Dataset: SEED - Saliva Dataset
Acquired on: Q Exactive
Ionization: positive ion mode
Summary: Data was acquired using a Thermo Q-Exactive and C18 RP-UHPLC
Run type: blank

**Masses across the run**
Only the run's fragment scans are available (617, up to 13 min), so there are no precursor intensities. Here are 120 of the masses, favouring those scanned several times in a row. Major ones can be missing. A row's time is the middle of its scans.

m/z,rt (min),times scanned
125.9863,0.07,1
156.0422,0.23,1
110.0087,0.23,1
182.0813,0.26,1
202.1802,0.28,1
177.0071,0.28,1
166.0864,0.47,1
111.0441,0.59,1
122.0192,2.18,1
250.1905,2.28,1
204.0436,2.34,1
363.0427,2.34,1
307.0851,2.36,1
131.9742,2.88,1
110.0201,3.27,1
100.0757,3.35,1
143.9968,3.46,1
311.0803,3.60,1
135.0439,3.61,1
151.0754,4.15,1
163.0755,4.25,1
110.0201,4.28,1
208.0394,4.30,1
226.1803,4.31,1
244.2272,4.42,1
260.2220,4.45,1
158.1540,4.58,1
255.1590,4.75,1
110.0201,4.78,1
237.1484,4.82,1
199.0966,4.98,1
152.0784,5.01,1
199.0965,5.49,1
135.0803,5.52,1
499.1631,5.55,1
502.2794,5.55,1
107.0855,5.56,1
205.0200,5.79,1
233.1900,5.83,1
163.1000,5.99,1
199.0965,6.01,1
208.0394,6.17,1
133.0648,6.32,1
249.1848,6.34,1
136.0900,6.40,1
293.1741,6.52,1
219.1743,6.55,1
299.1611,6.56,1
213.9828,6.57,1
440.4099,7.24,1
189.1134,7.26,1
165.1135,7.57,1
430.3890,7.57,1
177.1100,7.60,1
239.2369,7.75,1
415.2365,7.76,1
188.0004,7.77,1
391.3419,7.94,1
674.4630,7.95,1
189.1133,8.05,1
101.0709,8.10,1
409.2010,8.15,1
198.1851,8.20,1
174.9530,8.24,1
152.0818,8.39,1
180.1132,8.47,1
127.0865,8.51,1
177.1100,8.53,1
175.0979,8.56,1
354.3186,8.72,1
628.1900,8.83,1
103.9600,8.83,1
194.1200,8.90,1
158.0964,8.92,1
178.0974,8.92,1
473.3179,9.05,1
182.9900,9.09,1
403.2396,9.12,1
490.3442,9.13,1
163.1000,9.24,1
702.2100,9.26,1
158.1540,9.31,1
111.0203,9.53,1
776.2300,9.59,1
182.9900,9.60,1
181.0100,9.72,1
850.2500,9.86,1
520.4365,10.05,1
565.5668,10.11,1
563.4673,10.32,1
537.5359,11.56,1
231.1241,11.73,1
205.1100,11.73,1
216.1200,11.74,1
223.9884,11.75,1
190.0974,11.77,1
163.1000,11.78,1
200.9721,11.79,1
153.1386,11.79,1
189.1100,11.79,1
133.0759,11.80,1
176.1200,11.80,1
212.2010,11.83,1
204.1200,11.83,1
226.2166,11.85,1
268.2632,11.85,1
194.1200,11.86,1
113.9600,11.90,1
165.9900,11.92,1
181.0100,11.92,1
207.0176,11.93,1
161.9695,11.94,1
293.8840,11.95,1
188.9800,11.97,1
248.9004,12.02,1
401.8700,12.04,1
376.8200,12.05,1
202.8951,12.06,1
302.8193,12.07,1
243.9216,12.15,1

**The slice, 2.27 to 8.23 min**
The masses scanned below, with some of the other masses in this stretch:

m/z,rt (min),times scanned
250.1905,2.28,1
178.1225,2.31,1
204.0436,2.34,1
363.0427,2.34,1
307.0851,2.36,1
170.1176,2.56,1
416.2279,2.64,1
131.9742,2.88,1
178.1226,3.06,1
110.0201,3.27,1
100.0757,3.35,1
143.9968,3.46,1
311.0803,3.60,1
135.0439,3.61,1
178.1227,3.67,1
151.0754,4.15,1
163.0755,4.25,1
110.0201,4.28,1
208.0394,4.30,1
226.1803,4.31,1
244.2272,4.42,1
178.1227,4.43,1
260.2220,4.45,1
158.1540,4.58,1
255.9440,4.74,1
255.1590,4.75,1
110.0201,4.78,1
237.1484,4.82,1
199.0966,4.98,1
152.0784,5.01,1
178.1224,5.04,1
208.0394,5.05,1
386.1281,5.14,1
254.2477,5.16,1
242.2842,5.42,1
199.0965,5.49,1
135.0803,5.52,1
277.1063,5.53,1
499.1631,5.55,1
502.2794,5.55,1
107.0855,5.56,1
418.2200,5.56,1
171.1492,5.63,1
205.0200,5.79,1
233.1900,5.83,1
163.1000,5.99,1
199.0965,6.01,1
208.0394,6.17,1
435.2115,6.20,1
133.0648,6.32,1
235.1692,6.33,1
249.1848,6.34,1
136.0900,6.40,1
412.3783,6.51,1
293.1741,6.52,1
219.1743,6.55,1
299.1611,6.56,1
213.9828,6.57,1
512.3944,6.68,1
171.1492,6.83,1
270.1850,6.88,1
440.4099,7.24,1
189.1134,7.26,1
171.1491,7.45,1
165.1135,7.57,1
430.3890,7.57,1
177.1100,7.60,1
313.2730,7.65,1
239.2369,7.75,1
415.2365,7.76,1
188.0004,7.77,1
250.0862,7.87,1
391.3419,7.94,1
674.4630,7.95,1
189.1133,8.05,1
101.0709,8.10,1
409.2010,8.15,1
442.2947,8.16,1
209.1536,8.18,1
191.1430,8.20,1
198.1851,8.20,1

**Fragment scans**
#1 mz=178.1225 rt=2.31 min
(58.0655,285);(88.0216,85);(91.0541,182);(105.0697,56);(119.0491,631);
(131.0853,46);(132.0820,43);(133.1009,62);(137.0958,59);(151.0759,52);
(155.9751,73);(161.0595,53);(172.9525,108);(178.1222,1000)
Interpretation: The ion is C11H16NO+.
Annotated peaks:
- 58.0655 = C3H8N+
- 91.0541 = C7H7+ (loss of C4H9NO)
- 105.0697 = C8H9+ (loss of C3H7NO)
- 119.0491 = C8H7O+ (loss of C3H9N)
- 131.0853 = C10H11+ (loss of CH5NO)
- 133.1009 = C10H13+ (loss of CH3NO)
- 137.0958 = C9H13O+ (loss of C2H3N)
- 178.1222 = precursor
Chance of each structure for C11H16NO [M]+:
- 0.28 (3-formylphenyl)methyl-trimethylazanium, C[N+](C)(C)Cc1cccc(C=O)c1
- 0.27 (2-formylphenyl)methyl-trimethylazanium, C[N+](C)(C)Cc1ccccc1C=O
- 0.16 trimethyl(phenacyl)azanium, C[N+](C)(C)CC(=O)c1ccccc1
- 0.04 (4-formylphenyl)methyl-trimethylazanium, C[N+](C)(C)Cc1ccc(C=O)cc1
- 0.25 something else

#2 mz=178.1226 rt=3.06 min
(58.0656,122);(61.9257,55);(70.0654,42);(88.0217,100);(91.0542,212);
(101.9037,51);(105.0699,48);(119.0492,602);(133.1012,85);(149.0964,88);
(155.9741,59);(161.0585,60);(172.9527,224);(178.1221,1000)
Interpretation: The ion is C11H16NO+. Class: Benzene and substituted derivatives.
Annotated peaks:
- 58.0656 = C3H8N+
- 70.0654 = C4H8N+
- 91.0542 = C7H7+ (loss of C4H9NO)
- 105.0699 = C8H9+ (loss of C3H7NO)
- 119.0492 = C8H7O+ (loss of C3H9N)
- 133.1012 = C10H13+ (loss of CH3NO)
- 149.0964 = C10H13O+ (loss of CH3N)
- 178.1221 = precursor
Chance of each structure for C11H16NO [M]+:
- 0.28 (2-formylphenyl)methyl-trimethylazanium, C[N+](C)(C)Cc1ccccc1C=O
- 0.22 (3-formylphenyl)methyl-trimethylazanium, C[N+](C)(C)Cc1cccc(C=O)c1
- 0.10 trimethyl(phenacyl)azanium, C[N+](C)(C)CC(=O)c1ccccc1
- 0.40 something else

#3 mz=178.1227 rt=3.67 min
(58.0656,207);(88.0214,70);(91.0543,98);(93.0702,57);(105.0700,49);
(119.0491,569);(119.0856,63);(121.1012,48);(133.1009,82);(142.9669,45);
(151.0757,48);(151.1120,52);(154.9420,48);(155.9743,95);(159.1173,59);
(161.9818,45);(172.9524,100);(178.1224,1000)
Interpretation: The ion is C11H16NO+.
Annotated peaks:
- 58.0656 = C3H8N+
- 91.0543 = C7H7+ (loss of C4H9NO)
- 93.0702 = C7H9+ (loss of C4H7NO)
- 105.0700 = C8H9+ (loss of C3H7NO)
- 119.0491 = C8H7O+ (loss of C3H9N)
- 119.0856 = C9H11+ (loss of C2H5NO)
- 121.1012 = C9H13+ (loss of C2H3NO)
- 133.1009 = C10H13+ (loss of CH3NO)
- 151.1120 = C10H15O+ (loss of HCN)
- 178.1224 = precursor
Chance of each structure for C11H16NO [M]+:
- 0.14 (2-formylphenyl)methyl-trimethylazanium, C[N+](C)(C)Cc1ccccc1C=O
- 0.14 trimethyl(phenacyl)azanium, C[N+](C)(C)CC(=O)c1ccccc1
- 0.11 (3-formylphenyl)methyl-trimethylazanium, C[N+](C)(C)Cc1cccc(C=O)c1
- 0.05 (4-formylphenyl)methyl-trimethylazanium, C[N+](C)(C)Cc1ccc(C=O)cc1
- 0.56 something else

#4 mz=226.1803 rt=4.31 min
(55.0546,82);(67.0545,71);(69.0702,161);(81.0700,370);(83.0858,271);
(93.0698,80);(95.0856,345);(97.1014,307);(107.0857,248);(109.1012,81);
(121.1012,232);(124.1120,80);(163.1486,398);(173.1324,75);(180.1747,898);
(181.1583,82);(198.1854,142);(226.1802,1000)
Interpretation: The ion is C13H24NO2+.
Annotated peaks:
- 55.0546 = C4H7+
- 67.0545 = C5H7+
- 69.0702 = C5H9+
- 81.0700 = C6H9+
- 83.0858 = C6H11+
- 93.0698 = C7H9+
- 95.0856 = C7H11+
- 97.1014 = C7H13+
- 107.0857 = C8H11+
- 109.1012 = C8H13+
- 121.1012 = C9H13+
- 124.1120 = C8H14N+
- 163.1486 = C12H19+ (loss of CH5NO2)
- 173.1324 = C13H17+ (loss of 2 H2O + NH3)
- 180.1747 = C12H22N+ (loss of CH2O2)
- 181.1583 = C12H21O+ (loss of CH3NO)
- 198.1854 = C12H24NO+ (loss of CO)
- 226.1802 = precursor

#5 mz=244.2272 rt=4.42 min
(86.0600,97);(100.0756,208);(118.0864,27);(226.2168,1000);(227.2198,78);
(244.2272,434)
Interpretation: Likely formula C14H29NO2 ([M+H]+, ion C14H30NO2+).
Annotated peaks:
- 86.0600 = C4H8NO+
- 100.0756 = C5H10NO+
- 226.2168 = C14H28NO+ (loss of H2O)
- 244.2272 = precursor

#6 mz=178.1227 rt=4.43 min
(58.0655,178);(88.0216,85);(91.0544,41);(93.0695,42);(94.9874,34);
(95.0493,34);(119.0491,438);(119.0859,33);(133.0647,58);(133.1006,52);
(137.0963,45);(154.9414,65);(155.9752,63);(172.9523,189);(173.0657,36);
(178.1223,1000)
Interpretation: The ion is C11H16NO+.
Annotated peaks:
- 58.0655 = C3H8N+
- 91.0544 = C7H7+ (loss of C4H9NO)
- 93.0695 = C7H9+ (loss of C4H7NO)
- 95.0493 = C6H7O+ (loss of C5H9N)
- 119.0491 = C8H7O+ (loss of C3H9N)
- 119.0859 = C9H11+ (loss of C2H5NO)
- 133.0647 = C9H9O+ (loss of C2H7N)
- 133.1006 = C10H13+ (loss of CH3NO)
- 137.0963 = C9H13O+ (loss of C2H3N)
- 178.1223 = precursor
Chance of each structure for C11H16NO [M]+:
- 0.14 (2-formylphenyl)methyl-trimethylazanium, C[N+](C)(C)Cc1ccccc1C=O
- 0.14 trimethyl(phenacyl)azanium, C[N+](C)(C)CC(=O)c1ccccc1
- 0.11 (3-formylphenyl)methyl-trimethylazanium, C[N+](C)(C)Cc1cccc(C=O)c1
- 0.05 (4-formylphenyl)methyl-trimethylazanium, C[N+](C)(C)Cc1ccc(C=O)cc1
- 0.56 something else

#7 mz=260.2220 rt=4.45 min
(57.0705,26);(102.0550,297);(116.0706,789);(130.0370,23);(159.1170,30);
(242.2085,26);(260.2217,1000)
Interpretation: Likely formula C14H29NO3 ([M+H]+, ion C14H30NO3+).
Annotated peaks:
- 102.0550 = C4H8NO2+
- 116.0706 = C5H10NO2+
- 260.2217 = precursor

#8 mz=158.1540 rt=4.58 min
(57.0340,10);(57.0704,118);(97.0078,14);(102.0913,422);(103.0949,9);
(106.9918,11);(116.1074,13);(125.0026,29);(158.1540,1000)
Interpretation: Likely formula C9H19NO ([M+H]+, ion C9H20NO+).
Annotated peaks:
- 57.0704 = C4H9+
- 102.0913 = C5H12NO+ (loss of C4H8)
- 158.1540 = precursor

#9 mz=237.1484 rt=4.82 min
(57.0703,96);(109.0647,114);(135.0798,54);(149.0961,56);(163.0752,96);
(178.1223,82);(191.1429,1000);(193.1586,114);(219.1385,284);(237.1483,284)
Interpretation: Likely formula C14H20O3 ([M+H]+, ion C14H21O3+).
Annotated peaks:
- 57.0703 = C4H9+
- 109.0647 = C7H9O+
- 135.0798 = C9H11O+
- 149.0961 = C10H13O+ (loss of C4H8O2)
- 163.0752 = C10H11O2+ (loss of C4H10O)
- 191.1429 = C13H19O+ (loss of CH2O2)
- 193.1586 = C13H21O+ (loss of CO2)
- 219.1385 = C14H19O2+ (loss of H2O)
- 237.1483 = precursor

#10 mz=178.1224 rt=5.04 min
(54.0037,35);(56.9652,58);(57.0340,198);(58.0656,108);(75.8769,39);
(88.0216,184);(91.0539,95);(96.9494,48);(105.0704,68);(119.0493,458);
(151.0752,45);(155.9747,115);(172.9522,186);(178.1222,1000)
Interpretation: The ion is C11H16NO+.
Annotated peaks:
- 57.0340 = C3H5O+
- 58.0656 = C3H8N+
- 91.0539 = C7H7+ (loss of C4H9NO)
- 105.0704 = C8H9+ (loss of C3H7NO)
- 119.0493 = C8H7O+ (loss of C3H9N)
- 178.1222 = precursor
Chance of each structure for C11H16NO [M]+:
- 0.08 trimethyl(phenacyl)azanium, C[N+](C)(C)CC(=O)c1ccccc1
- 0.07 trimethyl-(4-methylbenzoyl)azanium, Cc1ccc(C(=O)[N+](C)(C)C)cc1
- 0.85 something else

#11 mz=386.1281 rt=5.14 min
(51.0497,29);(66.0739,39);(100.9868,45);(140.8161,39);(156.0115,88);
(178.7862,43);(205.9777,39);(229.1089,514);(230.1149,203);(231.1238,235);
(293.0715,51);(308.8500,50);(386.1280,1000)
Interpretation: Likely formula C18H19N5O3S ([M+H]+, ion C18H20N5O3S+).
Annotated peaks:
- 156.0115 = C6H6NO2S+
- 229.1089 = C12H13N4O+
- 231.1238 = C12H15N4O+
- 293.0715 = C12H13N4O3S+ (loss of C6H7N)
- 386.1280 = precursor
Chance of each structure for C18H19N5O3S [M+H]+:
- 0.11 Nc1ccc(S(=O)(=O)Nc2nc3ccccc3nc2N2CCOCC2)cc1
- 0.89 something else

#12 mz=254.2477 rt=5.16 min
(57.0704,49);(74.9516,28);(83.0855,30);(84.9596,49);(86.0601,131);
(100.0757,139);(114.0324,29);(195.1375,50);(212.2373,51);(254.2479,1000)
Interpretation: The ion is C16H32NO+.
Annotated peaks:
- 57.0704 = C4H9+
- 83.0855 = C6H11+
- 86.0601 = C4H8NO+
- 100.0757 = C5H10NO+
- 212.2373 = C14H30N+ (loss of C2H2O)
- 254.2479 = precursor

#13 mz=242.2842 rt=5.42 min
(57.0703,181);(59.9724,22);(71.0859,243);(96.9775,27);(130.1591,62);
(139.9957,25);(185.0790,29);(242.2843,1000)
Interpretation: The ion is C16H36N+. Class: Organonitrogen compounds.
Annotated peaks:
- 57.0703 = C4H9+
- 71.0859 = C5H11+
- 130.1591 = C8H20N+
- 242.2843 = precursor

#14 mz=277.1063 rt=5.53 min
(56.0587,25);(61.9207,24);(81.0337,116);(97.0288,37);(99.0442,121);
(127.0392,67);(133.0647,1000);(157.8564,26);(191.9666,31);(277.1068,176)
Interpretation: The ion is C15H17O5+.
Annotated peaks:
- 81.0337 = C5H5O+
- 99.0442 = C5H7O2+
- 127.0392 = C6H7O3+
- 133.0647 = C9H9O+
- 277.1068 = precursor

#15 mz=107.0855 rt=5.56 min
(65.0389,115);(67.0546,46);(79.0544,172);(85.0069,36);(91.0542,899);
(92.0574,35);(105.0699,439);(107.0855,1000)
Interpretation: The ion is C8H11+.
Annotated peaks:
- 65.0389 = C5H5+ (loss of C3H6)
- 67.0546 = C5H7+ (loss of C3H4)
- 79.0544 = C6H7+ (loss of C2H4)
- 91.0542 = C7H7+ (loss of CH4)
- 107.0855 = precursor

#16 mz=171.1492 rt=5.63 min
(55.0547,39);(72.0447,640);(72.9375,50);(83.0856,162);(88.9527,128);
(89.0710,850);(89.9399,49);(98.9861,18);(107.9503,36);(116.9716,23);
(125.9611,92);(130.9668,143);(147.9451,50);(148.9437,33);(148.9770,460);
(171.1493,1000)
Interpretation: Likely formula C9H18N2O ([M+H]+, ion C9H19N2O+).
Annotated peaks:
- 55.0547 = C4H7+
- 72.0447 = C3H6NO+ (loss of C6H13N)
- 83.0856 = C6H11+ (loss of C3H8N2O)
- 89.0710 = C3H9N2O+ (loss of C6H10)
- 171.1493 = precursor
Chance of each structure for C9H18N2O [M+H]+:
- 0.28 3-Cyclohexyl-1,1-dimethylurea, CN(C)C(=O)NC1CCCCC1
- 0.72 something else

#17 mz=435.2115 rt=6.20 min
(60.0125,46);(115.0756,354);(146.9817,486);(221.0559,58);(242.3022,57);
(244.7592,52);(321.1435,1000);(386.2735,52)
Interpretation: Likely formula C18H37O8P ([M+Na]+, ion C18H37NaO8P+). Class: Organic phosphoric acids and derivatives.
Annotated peaks:
- 115.0756 = C6H11O2+
- 146.9817 = C2H5NaO4P+
- 221.0559 = C6H15NaO5P+
- 321.1435 = C12H27NaO6P+
Chance of each structure for C18H37O8P [M+Na]+:
- 0.11 bis(2-butoxyethyl) 2-(4-oxobutoxy)ethyl phosphate, CCCCOCCOP(=O)(OCCOCCCC)OCCOCCCC=O
- 0.08 CCCCOCCOP(=O)(OCCOCCCC)OCCOC(=O)CCC (in silico)
- 0.03 CCCCOCCOP(=O)(OCCOCCCC)OCCOC(=O)C(C)C (in silico)
- 0.78 something else

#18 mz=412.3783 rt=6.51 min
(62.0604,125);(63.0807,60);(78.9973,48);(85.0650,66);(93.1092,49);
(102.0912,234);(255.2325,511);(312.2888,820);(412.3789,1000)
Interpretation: Likely formula C25H49NO3 ([M+H]+, ion C25H50NO3+). Class: Fatty Acyls.
Annotated peaks:
- 62.0604 = C2H8NO+
- 85.0650 = C5H9O+
- 102.0912 = C5H12NO+
- 255.2325 = C16H31O2+
- 312.2888 = C19H38NO2+
- 412.3789 = precursor
Chance of each structure for C25H49NO3 [M+H]+:
- 0.18 CCCCCCCCCCCCCC(=O)OCCN1C(C)(C)CC(O)CC1(C)C (in silico)
- 0.82 something else

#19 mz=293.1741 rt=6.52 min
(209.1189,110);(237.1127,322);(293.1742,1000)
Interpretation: The ion is C17H25O4+.
Annotated peaks:
- 237.1127 = C13H17O4+ (loss of C4H8)
- 293.1742 = precursor

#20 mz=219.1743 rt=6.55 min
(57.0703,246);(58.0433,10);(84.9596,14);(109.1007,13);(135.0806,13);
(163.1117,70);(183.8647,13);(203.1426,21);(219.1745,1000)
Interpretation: The ion is C15H23O+.
Annotated peaks:
- 57.0703 = C4H9+
- 109.1007 = C8H13+
- 135.0806 = C9H11O+ (loss of C6H12)
- 163.1117 = C11H15O+ (loss of C4H8)
- 203.1426 = C14H19O+ (loss of CH4)
- 219.1745 = precursor

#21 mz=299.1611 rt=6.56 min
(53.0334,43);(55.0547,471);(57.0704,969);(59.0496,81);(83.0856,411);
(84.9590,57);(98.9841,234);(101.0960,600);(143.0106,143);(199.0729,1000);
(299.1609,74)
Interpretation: Putatively Bis(2-butoxyethyl) hydrogen phosphate (C12H27O6P, [M+H]+): CCCCOCCOP(=O)(O)OCCOCCCC.
Annotated peaks:
- 55.0547 = C4H7+
- 57.0704 = C4H9+ (piece *CCCC)
- 59.0496 = C3H7O+
- 83.0856 = C6H11+
- 98.9841 = H4O4P+
- 101.0960 = C6H13O+ (piece *CCOCCCC)
- 143.0106 = C2H8O5P+
- 199.0729 = C6H16O5P+ (piece *OP(=O)(O)OCCOCCCC)
- 299.1609 = precursor

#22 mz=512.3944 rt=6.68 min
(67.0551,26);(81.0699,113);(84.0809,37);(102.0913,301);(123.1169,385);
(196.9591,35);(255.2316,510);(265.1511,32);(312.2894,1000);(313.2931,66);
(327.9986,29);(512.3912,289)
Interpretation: Ion formula probably C29H54NO6+.
Annotated peaks:
- 81.0699 = C6H9+
- 102.0913 = C5H12NO+
- 123.1169 = C9H15+
- 255.2316 = C16H31O2+
- 312.2894 = C19H38NO2+
- 512.3912 = precursor

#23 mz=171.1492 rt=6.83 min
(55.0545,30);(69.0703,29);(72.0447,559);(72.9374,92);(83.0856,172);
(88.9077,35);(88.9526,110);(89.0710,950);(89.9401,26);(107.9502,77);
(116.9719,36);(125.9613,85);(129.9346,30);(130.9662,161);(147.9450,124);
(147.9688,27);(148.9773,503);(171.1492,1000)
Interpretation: Likely formula C9H18N2O ([M+H]+, ion C9H19N2O+).
Annotated peaks:
- 72.0447 = C3H6NO+ (loss of C6H13N)
- 83.0856 = C6H11+ (loss of C3H8N2O)
- 89.0710 = C3H9N2O+ (loss of C6H10)
- 171.1492 = precursor
Chance of each structure for C9H18N2O [M+H]+:
- 0.46 3-Cyclohexyl-1,1-dimethylurea, CN(C)C(=O)NC1CCCCC1
- 0.54 something else

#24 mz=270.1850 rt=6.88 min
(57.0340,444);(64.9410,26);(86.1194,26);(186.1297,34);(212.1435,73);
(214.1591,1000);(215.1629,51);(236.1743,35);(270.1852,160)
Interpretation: Likely formula C18H23NO ([M+H]+, ion C18H24NO+).
Annotated peaks:
- 57.0340 = C3H5O+
- 212.1435 = C15H18N+ (loss of C3H6O)
- 214.1591 = C15H20N+ (loss of C3H4O)
- 270.1852 = precursor

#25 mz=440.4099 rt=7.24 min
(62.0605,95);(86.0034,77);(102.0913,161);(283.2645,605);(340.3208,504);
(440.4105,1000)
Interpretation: The ion is C27H54NO3+.
Annotated peaks:
- 62.0605 = C2H8NO+
- 102.0913 = C5H12NO+
- 283.2645 = C18H35O2+
- 340.3208 = C21H42NO2+
- 440.4105 = precursor

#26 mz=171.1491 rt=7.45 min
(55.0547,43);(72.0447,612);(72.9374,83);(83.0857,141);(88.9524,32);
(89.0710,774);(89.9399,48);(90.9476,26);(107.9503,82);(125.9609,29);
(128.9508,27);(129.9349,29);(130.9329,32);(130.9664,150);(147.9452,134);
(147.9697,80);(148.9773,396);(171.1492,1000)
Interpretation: Likely formula C9H18N2O ([M+H]+, ion C9H19N2O+).
Annotated peaks:
- 55.0547 = C4H7+
- 72.0447 = C3H6NO+ (loss of C6H13N)
- 83.0857 = C6H11+ (loss of C3H8N2O)
- 89.0710 = C3H9N2O+ (loss of C6H10)
- 171.1492 = precursor
Chance of each structure for C9H18N2O [M+H]+:
- 0.46 3-Cyclohexyl-1,1-dimethylurea, CN(C)C(=O)NC1CCCCC1
- 0.54 something else

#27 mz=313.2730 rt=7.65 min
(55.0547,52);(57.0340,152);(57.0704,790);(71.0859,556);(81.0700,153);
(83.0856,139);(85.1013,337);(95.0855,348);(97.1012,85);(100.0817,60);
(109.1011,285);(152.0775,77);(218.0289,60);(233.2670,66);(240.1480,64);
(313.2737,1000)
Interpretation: The ion is C19H37O3+.
Annotated peaks:
- 55.0547 = C4H7+
- 57.0340 = C3H5O+
- 57.0704 = C4H9+
- 71.0859 = C5H11+
- 81.0700 = C6H9+
- 83.0856 = C6H11+
- 85.1013 = C6H13+
- 95.0855 = C7H11+
- 97.1012 = C7H13+
- 109.1011 = C8H13+
- 313.2737 = precursor

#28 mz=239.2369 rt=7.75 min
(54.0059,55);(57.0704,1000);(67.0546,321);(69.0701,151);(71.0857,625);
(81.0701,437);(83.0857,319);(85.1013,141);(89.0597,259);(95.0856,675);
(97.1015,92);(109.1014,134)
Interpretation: The ion is C16H31O+. Class: Fatty Acyls.
Annotated peaks:
- 57.0704 = C4H9+
- 67.0546 = C5H7+
- 69.0701 = C5H9+
- 71.0857 = C5H11+
- 81.0701 = C6H9+
- 83.0857 = C6H11+
- 85.1013 = C6H13+
- 95.0856 = C7H11+
- 97.1015 = C7H13+
- 109.1014 = C8H13+

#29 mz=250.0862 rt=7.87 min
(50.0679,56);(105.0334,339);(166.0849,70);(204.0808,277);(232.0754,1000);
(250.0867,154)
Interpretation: Likely formula C16H11NO2 ([M+H]+, ion C16H12NO2+).
Annotated peaks:
- 105.0334 = C7H5O+
- 204.0808 = C15H10N+ (loss of CH2O2)
- 232.0754 = C16H10NO+ (loss of H2O)
- 250.0867 = precursor

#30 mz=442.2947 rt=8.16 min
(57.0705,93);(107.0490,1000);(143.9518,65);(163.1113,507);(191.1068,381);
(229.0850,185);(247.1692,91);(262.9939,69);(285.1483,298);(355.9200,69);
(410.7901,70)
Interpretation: Likely formula C27H36O4 ([M+NH4]+, ion C27H40NO4+). Class: Benzene and substituted derivatives.
Annotated peaks:
- 57.0705 = C4H9+
- 107.0490 = C7H7O+
- 163.1113 = C11H15O+
- 191.1068 = C12H15O2+
- 229.0850 = C14H13O3+
- 247.1692 = C16H23O2+
- 285.1483 = C18H21O3+

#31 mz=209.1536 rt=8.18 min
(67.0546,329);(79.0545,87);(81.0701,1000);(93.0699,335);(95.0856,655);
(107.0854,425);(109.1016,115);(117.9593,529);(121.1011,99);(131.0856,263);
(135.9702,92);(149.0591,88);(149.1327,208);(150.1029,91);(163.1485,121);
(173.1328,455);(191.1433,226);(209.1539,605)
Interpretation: The ion is C13H21O2+.
Annotated peaks:
- 67.0546 = C5H7+
- 79.0545 = C6H7+
- 81.0701 = C6H9+
- 93.0699 = C7H9+
- 95.0856 = C7H11+
- 107.0854 = C8H11+
- 109.1016 = C8H13+
- 121.1011 = C9H13+ (loss of C4H8O2)
- 131.0856 = C10H11+
- 149.1327 = C11H17+ (loss of C2H4O2)
- 163.1485 = C12H19+ (loss of CH2O2)
- 173.1328 = C13H17+ (loss of 2 H2O)
- 191.1433 = C13H19O+ (loss of H2O)
- 209.1539 = precursor

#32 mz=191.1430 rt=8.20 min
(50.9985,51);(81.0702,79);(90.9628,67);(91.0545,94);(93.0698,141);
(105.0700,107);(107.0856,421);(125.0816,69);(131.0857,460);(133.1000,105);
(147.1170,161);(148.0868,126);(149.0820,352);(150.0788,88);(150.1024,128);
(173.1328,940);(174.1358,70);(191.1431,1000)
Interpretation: The ion is C13H19O+.
Annotated peaks:
- 81.0702 = C6H9+
- 91.0545 = C7H7+
- 93.0698 = C7H9+ (loss of C6H10O)
- 105.0700 = C8H9+ (loss of C5H10O)
- 107.0856 = C8H11+ (loss of C5H8O)
- 131.0857 = C10H11+ (loss of C3H8O)
- 147.1170 = C11H15+ (loss of C2H4O)
- 173.1328 = C13H17+ (loss of H2O)
- 191.1431 = precursor

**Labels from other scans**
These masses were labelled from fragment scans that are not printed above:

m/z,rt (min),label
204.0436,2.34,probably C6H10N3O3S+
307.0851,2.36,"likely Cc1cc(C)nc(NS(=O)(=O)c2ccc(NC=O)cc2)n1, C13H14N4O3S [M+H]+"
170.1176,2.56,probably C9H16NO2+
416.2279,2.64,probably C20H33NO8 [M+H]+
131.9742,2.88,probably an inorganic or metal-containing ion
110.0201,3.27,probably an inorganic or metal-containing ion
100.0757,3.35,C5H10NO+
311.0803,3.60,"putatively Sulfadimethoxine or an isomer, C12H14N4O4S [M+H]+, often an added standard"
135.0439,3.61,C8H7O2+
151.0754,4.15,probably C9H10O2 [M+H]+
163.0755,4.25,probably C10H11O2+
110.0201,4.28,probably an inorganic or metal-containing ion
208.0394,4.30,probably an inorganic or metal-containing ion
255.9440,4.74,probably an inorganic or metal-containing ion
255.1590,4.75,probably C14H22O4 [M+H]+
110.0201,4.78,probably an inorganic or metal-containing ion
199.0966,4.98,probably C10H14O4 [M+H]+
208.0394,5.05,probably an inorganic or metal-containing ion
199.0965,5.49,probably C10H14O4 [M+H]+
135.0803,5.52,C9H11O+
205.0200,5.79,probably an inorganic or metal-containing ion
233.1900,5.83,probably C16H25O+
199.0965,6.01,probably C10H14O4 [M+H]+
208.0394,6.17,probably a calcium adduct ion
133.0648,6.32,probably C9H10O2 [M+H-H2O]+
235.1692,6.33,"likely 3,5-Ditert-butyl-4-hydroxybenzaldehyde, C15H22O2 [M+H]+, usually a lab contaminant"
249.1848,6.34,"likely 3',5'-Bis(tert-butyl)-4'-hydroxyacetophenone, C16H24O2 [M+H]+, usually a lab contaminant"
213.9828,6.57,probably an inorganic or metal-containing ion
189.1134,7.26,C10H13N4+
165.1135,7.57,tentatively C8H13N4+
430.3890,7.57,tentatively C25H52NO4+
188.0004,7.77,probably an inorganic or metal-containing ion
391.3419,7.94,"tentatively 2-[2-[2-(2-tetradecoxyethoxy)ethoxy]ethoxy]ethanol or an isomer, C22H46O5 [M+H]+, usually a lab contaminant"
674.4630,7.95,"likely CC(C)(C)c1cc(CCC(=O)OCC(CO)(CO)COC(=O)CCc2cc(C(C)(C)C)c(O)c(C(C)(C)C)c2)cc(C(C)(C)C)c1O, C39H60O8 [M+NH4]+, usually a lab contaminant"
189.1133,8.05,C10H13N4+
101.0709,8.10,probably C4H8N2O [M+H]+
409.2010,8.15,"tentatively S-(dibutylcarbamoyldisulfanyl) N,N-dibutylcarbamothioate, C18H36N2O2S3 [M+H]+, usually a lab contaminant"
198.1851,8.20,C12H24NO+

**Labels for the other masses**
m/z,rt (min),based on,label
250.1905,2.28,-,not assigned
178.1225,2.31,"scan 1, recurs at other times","C11H16NO+ (perhaps background, or a peak's tail)"
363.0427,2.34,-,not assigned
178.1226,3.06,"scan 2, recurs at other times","C11H16NO+ (perhaps background, or a peak's tail)"
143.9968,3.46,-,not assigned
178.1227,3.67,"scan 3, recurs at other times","C11H16NO+ (perhaps background, or a peak's tail)"
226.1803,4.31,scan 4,C13H24NO2+
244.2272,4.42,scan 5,probably C14H29NO2 [M+H]+
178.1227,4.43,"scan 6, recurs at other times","C11H16NO+ (perhaps background, or a peak's tail)"
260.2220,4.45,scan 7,probably C14H29NO3 [M+H]+
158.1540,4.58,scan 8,probably C9H19NO [M+H]+
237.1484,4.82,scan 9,probably C14H20O3 [M+H]+
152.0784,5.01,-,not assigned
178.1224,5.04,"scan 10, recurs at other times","C11H16NO+ (perhaps background, or a peak's tail)"
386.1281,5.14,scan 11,probably C18H19N5O3S [M+H]+
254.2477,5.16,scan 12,C16H32NO+
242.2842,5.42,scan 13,C16H36N+
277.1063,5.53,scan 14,C15H17O5+
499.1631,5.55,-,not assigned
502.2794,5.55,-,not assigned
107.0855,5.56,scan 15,C8H11+
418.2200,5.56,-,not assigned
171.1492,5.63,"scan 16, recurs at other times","probably C9H18N2O [M+H]+ (perhaps background, or a peak's tail)"
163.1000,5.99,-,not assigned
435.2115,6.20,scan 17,probably C18H37O8P [M+Na]+
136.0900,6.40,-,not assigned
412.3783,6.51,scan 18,probably C25H49NO3 [M+H]+
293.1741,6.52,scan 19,C17H25O4+
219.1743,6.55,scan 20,C15H23O+
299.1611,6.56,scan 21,"putatively Bis(2-butoxyethyl) hydrogen phosphate, C12H27O6P [M+H]+, usually a lab contaminant"
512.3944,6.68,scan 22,tentatively C29H54NO6+
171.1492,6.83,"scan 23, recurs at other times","probably C9H18N2O [M+H]+ (perhaps background, or a peak's tail)"
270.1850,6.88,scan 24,probably C18H23NO [M+H]+
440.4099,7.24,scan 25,C27H54NO3+
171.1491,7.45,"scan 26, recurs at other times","probably C9H18N2O [M+H]+ (perhaps background, or a peak's tail)"
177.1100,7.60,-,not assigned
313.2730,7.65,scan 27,C19H37O3+
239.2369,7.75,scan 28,C16H31O+
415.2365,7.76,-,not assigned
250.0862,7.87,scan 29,probably C16H11NO2 [M+H]+
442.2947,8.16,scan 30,probably C27H36O4 [M+NH4]+
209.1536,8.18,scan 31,C13H21O2+
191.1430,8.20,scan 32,C13H19O+